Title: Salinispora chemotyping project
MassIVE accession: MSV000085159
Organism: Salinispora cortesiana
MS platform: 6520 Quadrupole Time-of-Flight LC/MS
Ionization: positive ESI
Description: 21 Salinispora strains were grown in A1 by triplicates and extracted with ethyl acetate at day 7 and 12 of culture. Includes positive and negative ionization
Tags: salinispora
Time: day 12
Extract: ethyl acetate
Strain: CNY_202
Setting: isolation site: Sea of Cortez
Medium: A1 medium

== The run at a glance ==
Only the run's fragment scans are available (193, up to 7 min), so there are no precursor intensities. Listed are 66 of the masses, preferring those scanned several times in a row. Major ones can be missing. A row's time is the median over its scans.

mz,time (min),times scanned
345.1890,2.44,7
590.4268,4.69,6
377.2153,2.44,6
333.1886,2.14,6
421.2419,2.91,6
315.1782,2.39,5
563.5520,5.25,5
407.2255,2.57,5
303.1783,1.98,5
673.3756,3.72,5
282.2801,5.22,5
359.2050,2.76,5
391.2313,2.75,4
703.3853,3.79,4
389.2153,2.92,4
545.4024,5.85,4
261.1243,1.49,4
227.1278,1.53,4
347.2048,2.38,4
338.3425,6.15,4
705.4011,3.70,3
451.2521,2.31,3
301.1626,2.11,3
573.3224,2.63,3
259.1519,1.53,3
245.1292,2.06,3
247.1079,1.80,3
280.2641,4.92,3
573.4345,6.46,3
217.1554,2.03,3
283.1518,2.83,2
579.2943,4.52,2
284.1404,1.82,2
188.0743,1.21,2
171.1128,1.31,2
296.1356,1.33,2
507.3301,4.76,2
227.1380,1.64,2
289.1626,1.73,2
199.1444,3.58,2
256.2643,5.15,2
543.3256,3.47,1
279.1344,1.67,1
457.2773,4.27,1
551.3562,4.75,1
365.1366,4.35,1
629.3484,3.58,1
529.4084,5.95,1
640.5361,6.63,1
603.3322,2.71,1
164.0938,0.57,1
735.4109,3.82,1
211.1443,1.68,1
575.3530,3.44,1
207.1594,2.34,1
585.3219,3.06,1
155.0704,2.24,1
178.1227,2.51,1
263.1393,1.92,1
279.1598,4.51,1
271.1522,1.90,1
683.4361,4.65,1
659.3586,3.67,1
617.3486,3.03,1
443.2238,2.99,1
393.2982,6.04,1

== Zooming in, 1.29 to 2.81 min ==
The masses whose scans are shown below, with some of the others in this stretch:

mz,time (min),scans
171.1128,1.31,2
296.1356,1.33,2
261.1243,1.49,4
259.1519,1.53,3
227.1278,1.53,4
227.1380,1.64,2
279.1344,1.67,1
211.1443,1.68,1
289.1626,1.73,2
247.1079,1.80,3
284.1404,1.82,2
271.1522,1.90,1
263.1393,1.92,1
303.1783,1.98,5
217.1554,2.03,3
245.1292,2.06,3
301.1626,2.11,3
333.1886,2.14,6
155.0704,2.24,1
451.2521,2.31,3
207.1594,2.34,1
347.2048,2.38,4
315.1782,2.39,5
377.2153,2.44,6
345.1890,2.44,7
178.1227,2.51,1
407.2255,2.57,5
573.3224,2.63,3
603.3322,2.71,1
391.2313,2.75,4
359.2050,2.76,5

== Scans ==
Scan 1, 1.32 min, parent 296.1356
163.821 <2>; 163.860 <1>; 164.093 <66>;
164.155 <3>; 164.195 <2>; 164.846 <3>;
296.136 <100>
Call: Losses from the precursor: C5H8O4 to 164.093. Tentatively N6,N6-Dimethyladenosine, CN(C)c1ncnc2c1ncn2C1OC(CO)C(O)C1O (C12H17N5O4, [M+H]+). (p = 0.55).
Candidates for C12H17N5O4 [M+H]+, with the chance of each: N6,N6-Dimethyladenosine, CN(C)c1ncnc2c1ncn2C1OC(CO)C(O)C1O, p=55%; n6-ethyladenosine, CCNc1ncnc2c1ncn2C1OC(CO)C(O)C1O, p=4%; not listed, p=41%

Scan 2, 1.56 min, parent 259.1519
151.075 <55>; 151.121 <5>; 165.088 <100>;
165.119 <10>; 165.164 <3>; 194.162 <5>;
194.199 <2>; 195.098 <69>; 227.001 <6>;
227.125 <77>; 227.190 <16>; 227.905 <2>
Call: C9H19N6O3+; most likely C9H18N6O3 as [M+H]+. No structure assigned. (p = 0.95). Class: Triazines.
Candidates for C9H18N6O3 [M+H]+, with the chance of each: COCNc1nc(NCOC)nc(NCOC)n1, p=45%; COCNc1nc(N)nc(N(COC)COC)n1, p=24%; not listed, p=31%

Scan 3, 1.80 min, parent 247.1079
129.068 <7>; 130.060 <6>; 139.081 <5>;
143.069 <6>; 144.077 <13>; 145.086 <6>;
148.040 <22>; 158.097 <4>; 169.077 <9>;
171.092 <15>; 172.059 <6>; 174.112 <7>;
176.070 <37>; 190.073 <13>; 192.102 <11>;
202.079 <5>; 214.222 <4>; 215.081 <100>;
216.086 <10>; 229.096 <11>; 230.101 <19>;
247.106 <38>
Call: C13H15N2O3+; most likely C13H14N2O3 as [M+H]+. No structure assigned. (p = 0.84)

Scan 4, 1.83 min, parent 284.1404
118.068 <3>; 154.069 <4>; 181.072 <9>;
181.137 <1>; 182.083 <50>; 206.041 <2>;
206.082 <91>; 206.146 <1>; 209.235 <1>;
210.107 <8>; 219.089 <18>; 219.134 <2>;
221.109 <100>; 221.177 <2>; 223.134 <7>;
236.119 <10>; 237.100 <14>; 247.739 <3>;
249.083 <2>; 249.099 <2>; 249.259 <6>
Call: Assigned product ions: 237.100 C15H13N2O+, 221.109 C15H13N2+. C16H18N3O2+; most likely C16H17N3O2 as [M+H]+. No structure assigned. (p = 0.90)

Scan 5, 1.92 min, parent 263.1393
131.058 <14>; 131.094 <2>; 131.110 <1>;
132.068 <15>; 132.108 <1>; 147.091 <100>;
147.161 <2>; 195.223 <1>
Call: C14H19N2O3+; most likely C14H18N2O3 as [M+H]+. No structure assigned. (p = 0.84).
Candidates for C14H18N2O3 [M+H]+, with the chance of each: Cc1cc2ncn(C3CC(O)C(CO)O3)c2cc1C, p=42%; Cc1cc2ncn(C3OC(CO)CC3O)c2cc1C, p=4%; not listed, p=54%

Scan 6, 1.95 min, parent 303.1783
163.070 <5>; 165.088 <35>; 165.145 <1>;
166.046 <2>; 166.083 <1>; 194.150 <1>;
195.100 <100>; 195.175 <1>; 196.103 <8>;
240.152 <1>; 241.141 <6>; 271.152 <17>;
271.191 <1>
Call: Ion formula C11H23N6O4+; adduct and structure open. (p = 0.90)

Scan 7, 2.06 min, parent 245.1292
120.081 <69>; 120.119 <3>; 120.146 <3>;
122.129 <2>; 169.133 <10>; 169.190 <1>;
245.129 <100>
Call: C14H17N2O2+; most likely C14H16N2O2 as [M+H]+. No structure assigned. (p = 0.98).
Candidates for C14H16N2O2 [M+H]+, with the chance of each: cyclo(L-Phe-D-Pro), O=C1NC(Cc2ccccc2)C(=O)N2CCCC12, p=34%; not listed, p=66%

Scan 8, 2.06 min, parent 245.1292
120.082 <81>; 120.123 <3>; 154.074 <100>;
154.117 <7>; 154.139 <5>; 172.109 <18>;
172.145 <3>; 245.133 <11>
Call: Ion formula C14H17N2O2+; adduct and structure open. (p = 1.00) Class: Carboxylic acids and derivatives.

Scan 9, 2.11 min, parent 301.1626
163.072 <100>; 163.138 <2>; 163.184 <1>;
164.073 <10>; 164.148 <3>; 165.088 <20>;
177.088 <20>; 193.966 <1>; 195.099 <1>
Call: C11H21N6O4+; most likely C11H20N6O4 as [M+H]+. No structure assigned. (p = 0.92).
Candidates, with the chance of each: COCNc1nc(N(CO)COC)nc(N(CO)COC)n1 as [M+H-H2O]+, p=18%; COCNc1nc(NC(C)=O)nc(N(COC)COC)n1 as [M+H]+, p=7%; COCN(CO)c1nc(NCO)nc(N(COC)COC)n1 as [M+H-H2O]+, p=6%; COCNc1nc(N(C)COC)nc(N(C=O)COC)n1 as [M+H]+, p=4%; not listed, p=65%

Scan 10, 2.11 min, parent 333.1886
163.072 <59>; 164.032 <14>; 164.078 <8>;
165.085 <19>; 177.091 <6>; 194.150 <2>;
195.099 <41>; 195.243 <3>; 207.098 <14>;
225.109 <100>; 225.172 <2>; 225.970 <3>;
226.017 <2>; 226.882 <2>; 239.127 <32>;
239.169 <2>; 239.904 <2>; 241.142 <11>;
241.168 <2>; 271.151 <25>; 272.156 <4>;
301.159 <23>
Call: C12H25N6O5+; most likely C12H24N6O5 as [M+H]+. No structure assigned. (p = 0.95).
Candidates for C12H24N6O5 [M+H]+, with the chance of each: COCN(COC)c1nc(NCO)nc(N(COC)COC)n1, p=47%; COCNc1nc(N(CO)COC)nc(N(COC)COC)n1, p=30%; not listed, p=23%

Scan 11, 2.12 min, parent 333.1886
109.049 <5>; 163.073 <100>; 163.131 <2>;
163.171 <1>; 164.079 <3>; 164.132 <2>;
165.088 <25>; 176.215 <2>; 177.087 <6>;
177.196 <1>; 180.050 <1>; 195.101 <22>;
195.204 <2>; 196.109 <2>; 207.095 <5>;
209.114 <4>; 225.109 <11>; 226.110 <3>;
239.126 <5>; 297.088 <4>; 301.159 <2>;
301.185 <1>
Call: Assigned ions: 165.088 C6H9N6+, 163.073 C6H7N6+. C12H25N6O5+; most likely C12H24N6O5 as [M+H]+. No structure assigned. (p = 0.96).
Candidates for C12H24N6O5 [M+H]+, with the chance of each: COCN(COC)c1nc(NCO)nc(N(COC)COC)n1, p=47%; COCNc1nc(N(CO)COC)nc(N(COC)COC)n1, p=30%; not listed, p=23%

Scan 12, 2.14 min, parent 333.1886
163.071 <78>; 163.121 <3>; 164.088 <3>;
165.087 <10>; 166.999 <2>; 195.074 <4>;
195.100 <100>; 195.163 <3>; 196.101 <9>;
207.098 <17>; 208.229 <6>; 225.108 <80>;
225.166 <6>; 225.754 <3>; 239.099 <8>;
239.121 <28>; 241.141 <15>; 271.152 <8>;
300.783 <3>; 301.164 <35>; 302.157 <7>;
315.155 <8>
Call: C12H25N6O5+; most likely C12H24N6O5 as [M+H]+. No structure assigned. (p = 0.94).
Candidates for C12H24N6O5 [M+H]+, with the chance of each: COCN(COC)c1nc(NCO)nc(N(COC)COC)n1, p=47%; COCNc1nc(N(CO)COC)nc(N(COC)COC)n1, p=30%; not listed, p=23%

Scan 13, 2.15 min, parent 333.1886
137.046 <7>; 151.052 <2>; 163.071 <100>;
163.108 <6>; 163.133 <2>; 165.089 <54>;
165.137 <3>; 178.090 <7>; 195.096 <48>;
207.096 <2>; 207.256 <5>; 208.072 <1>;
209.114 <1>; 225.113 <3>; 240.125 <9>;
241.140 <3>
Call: C12H25N6O5+; most likely C12H24N6O5 as [M+H]+. No structure assigned. (p = 0.92).
Candidates for C12H24N6O5 [M+H]+, with the chance of each: COCN(COC)c1nc(NCO)nc(N(COC)COC)n1, p=47%; COCNc1nc(N(CO)COC)nc(N(COC)COC)n1, p=30%; not listed, p=23%

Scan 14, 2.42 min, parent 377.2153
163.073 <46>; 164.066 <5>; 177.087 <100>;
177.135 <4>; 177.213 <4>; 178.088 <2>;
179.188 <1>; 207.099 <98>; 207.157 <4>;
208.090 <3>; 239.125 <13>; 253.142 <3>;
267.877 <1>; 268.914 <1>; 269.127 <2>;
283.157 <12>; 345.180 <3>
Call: Fragment formulas: 207.099 C8H11N6O+, 163.073 C6H7N6+. [M+H]+ of C14H28N6O6; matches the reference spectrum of COCN(CO)c1nc(N(COC)COC)nc(N(COC)COC)n1.

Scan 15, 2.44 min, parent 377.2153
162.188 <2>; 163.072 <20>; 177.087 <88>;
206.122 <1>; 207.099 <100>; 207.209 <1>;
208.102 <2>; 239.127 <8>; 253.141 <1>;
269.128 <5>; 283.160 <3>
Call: Level 2: C14H28N6O6 | [M+H]+ | COCN(CO)c1nc(N(COC)COC)nc(N(COC)COC)n1

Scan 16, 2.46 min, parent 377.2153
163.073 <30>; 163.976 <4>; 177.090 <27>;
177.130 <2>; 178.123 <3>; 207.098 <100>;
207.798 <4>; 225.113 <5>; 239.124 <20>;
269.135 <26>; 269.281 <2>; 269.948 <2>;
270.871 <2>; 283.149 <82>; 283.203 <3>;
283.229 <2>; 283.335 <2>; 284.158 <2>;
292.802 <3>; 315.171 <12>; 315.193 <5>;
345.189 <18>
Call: Assigned product ions: 239.124 C8H19N2O6+, 163.073 C6H7N6+. Level 3: C14H28N6O6 | [M+H]+ | COCN(CO)c1nc(N(COC)COC)nc(N(COC)COC)n1 or isomer

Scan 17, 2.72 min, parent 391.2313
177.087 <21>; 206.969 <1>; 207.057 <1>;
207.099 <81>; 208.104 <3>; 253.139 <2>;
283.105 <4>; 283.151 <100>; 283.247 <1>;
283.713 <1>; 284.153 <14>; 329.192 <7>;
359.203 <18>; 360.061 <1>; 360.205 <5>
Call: Fragment formulas: 359.203 C14H27N6O5+, 329.192 C13H25N6O4+, 177.087 C6H13N2O4+. Putatively Hexa(methoxymethyl)melamine (C15H30N6O6, [M+H]+): COCN(COC)c1nc(N(COC)COC)nc(N(COC)COC)n1. Class: Organic nitrogen compounds > Organonitrogen compounds.

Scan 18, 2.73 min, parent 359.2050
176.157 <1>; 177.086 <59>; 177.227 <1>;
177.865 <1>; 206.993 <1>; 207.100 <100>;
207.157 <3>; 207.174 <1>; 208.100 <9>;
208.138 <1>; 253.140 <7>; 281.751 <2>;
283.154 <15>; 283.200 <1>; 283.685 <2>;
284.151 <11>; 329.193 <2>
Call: Fragment formulas: 253.140 C10H17N6O2+, 177.086 C6H13N2O4+. Ion formula C14H27N6O5+; adduct and structure open. (p = 0.97) Class: Organonitrogen compounds.

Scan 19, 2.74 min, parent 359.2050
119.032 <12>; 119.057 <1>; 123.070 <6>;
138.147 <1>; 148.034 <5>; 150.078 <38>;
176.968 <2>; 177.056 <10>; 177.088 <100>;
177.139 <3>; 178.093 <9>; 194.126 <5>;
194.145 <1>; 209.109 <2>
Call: Ion formula C14H27N6O5+; adduct and structure open. (p = 0.95) Class: Organonitrogen compounds. This scan alone may not settle the call.

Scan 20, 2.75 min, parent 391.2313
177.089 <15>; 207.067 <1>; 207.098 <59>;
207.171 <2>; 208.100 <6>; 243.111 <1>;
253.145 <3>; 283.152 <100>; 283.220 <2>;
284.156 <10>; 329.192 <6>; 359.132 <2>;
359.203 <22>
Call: Losses: CH4O (methanol) to 359.203. Hexa(methoxymethyl)melamine, C15H30N6O6, [M+H]+, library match (level 2). SMILES COCN(COC)c1nc(N(COC)COC)nc(N(COC)COC)n1. Class: Organonitrogen compounds.

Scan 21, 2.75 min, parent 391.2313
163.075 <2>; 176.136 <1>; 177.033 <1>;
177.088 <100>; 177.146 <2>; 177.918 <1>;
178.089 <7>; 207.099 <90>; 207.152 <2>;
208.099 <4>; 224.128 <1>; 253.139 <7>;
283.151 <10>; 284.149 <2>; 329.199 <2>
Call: Assigned product ions: 253.139 C9H21N2O6+, 207.099 C8H11N6O+, 177.088 C7H9N6+. C15H30N6O6, seen as [M+H]+. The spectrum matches Hexa(methoxymethyl)melamine, COCN(COC)c1nc(N(COC)COC)nc(N(COC)COC)n1 (MSI level 2). (Organic nitrogen compounds / Organonitrogen compounds)

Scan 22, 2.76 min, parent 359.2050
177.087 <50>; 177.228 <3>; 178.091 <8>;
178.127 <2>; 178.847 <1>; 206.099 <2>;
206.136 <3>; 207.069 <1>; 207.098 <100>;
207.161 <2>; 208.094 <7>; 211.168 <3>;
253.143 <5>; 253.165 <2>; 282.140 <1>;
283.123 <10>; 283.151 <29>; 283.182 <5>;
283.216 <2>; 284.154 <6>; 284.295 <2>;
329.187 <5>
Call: Assigned product ions: 283.151 C11H19N6O3+, 207.098 C7H15N2O5+. Ion formula C14H27N6O5+; adduct and structure open. (p = 0.97) Class: Organonitrogen compounds.

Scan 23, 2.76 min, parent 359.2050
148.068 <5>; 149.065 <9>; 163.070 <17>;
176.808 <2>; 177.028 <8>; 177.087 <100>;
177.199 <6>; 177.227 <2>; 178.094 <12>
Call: Ion formula C14H27N6O5+; adduct and structure open. (p = 0.95) Class: Organonitrogen compounds. This scan alone may not settle the call.

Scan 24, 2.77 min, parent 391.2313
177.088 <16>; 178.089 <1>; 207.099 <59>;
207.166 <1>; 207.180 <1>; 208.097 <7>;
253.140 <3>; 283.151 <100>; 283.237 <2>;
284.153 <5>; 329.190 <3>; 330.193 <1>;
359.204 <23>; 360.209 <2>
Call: Neutral losses: CH4O (methanol) to 359.204. Hexa(methoxymethyl)melamine, C15H30N6O6, [M+H]+, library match (level 2). SMILES COCN(COC)c1nc(N(COC)COC)nc(N(COC)COC)n1. Compound class: Organonitrogen compounds.

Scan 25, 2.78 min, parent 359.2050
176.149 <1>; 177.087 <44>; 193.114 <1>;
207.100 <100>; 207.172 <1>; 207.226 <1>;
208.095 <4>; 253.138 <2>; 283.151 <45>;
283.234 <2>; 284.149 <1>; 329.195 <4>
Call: Fragments: 329.195 C13H25N6O4+, 283.151 C11H19N6O3+. Ion formula C14H27N6O5+; adduct and structure open. (p = 0.97) Class: Organonitrogen compounds.

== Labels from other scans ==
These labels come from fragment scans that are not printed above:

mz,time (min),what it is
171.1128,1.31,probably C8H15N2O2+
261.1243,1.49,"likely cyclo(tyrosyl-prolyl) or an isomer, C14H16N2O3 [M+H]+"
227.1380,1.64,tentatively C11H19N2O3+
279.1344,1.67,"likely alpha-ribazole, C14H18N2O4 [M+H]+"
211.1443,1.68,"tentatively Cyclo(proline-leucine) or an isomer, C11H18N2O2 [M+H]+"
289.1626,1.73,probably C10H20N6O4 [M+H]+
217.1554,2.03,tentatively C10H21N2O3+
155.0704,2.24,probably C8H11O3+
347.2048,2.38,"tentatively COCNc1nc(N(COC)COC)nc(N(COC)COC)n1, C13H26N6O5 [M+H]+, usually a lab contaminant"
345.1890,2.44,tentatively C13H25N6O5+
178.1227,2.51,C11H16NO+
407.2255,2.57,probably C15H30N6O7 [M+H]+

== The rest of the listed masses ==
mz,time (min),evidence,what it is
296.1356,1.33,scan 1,"tentatively N6,N6-Dimethyladenosine, C12H17N5O4 [M+H]+"
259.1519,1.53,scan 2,probably C9H18N6O3 [M+H]+
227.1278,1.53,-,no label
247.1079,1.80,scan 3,probably C13H14N2O3 [M+H]+
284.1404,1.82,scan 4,probably C16H17N3O2 [M+H]+
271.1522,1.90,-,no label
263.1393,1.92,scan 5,probably C14H18N2O3 [M+H]+
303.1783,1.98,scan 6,C11H23N6O4+
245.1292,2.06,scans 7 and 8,probably C14H16N2O2 [M+H]+
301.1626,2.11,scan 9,probably C11H20N6O4 [M+H]+
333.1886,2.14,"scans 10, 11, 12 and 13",probably C12H24N6O5 [M+H]+
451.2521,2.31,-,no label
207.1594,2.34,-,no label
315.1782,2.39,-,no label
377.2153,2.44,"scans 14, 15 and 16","putatively COCN(CO)c1nc(N(COC)COC)nc(N(COC)COC)n1, C14H28N6O6 [M+H]+, usually a lab contaminant"
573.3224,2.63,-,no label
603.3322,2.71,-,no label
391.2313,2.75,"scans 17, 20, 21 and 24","putatively Hexa(methoxymethyl)melamine, C15H30N6O6 [M+H]+, usually a lab contaminant"
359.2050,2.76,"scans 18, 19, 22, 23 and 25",C14H27N6O5+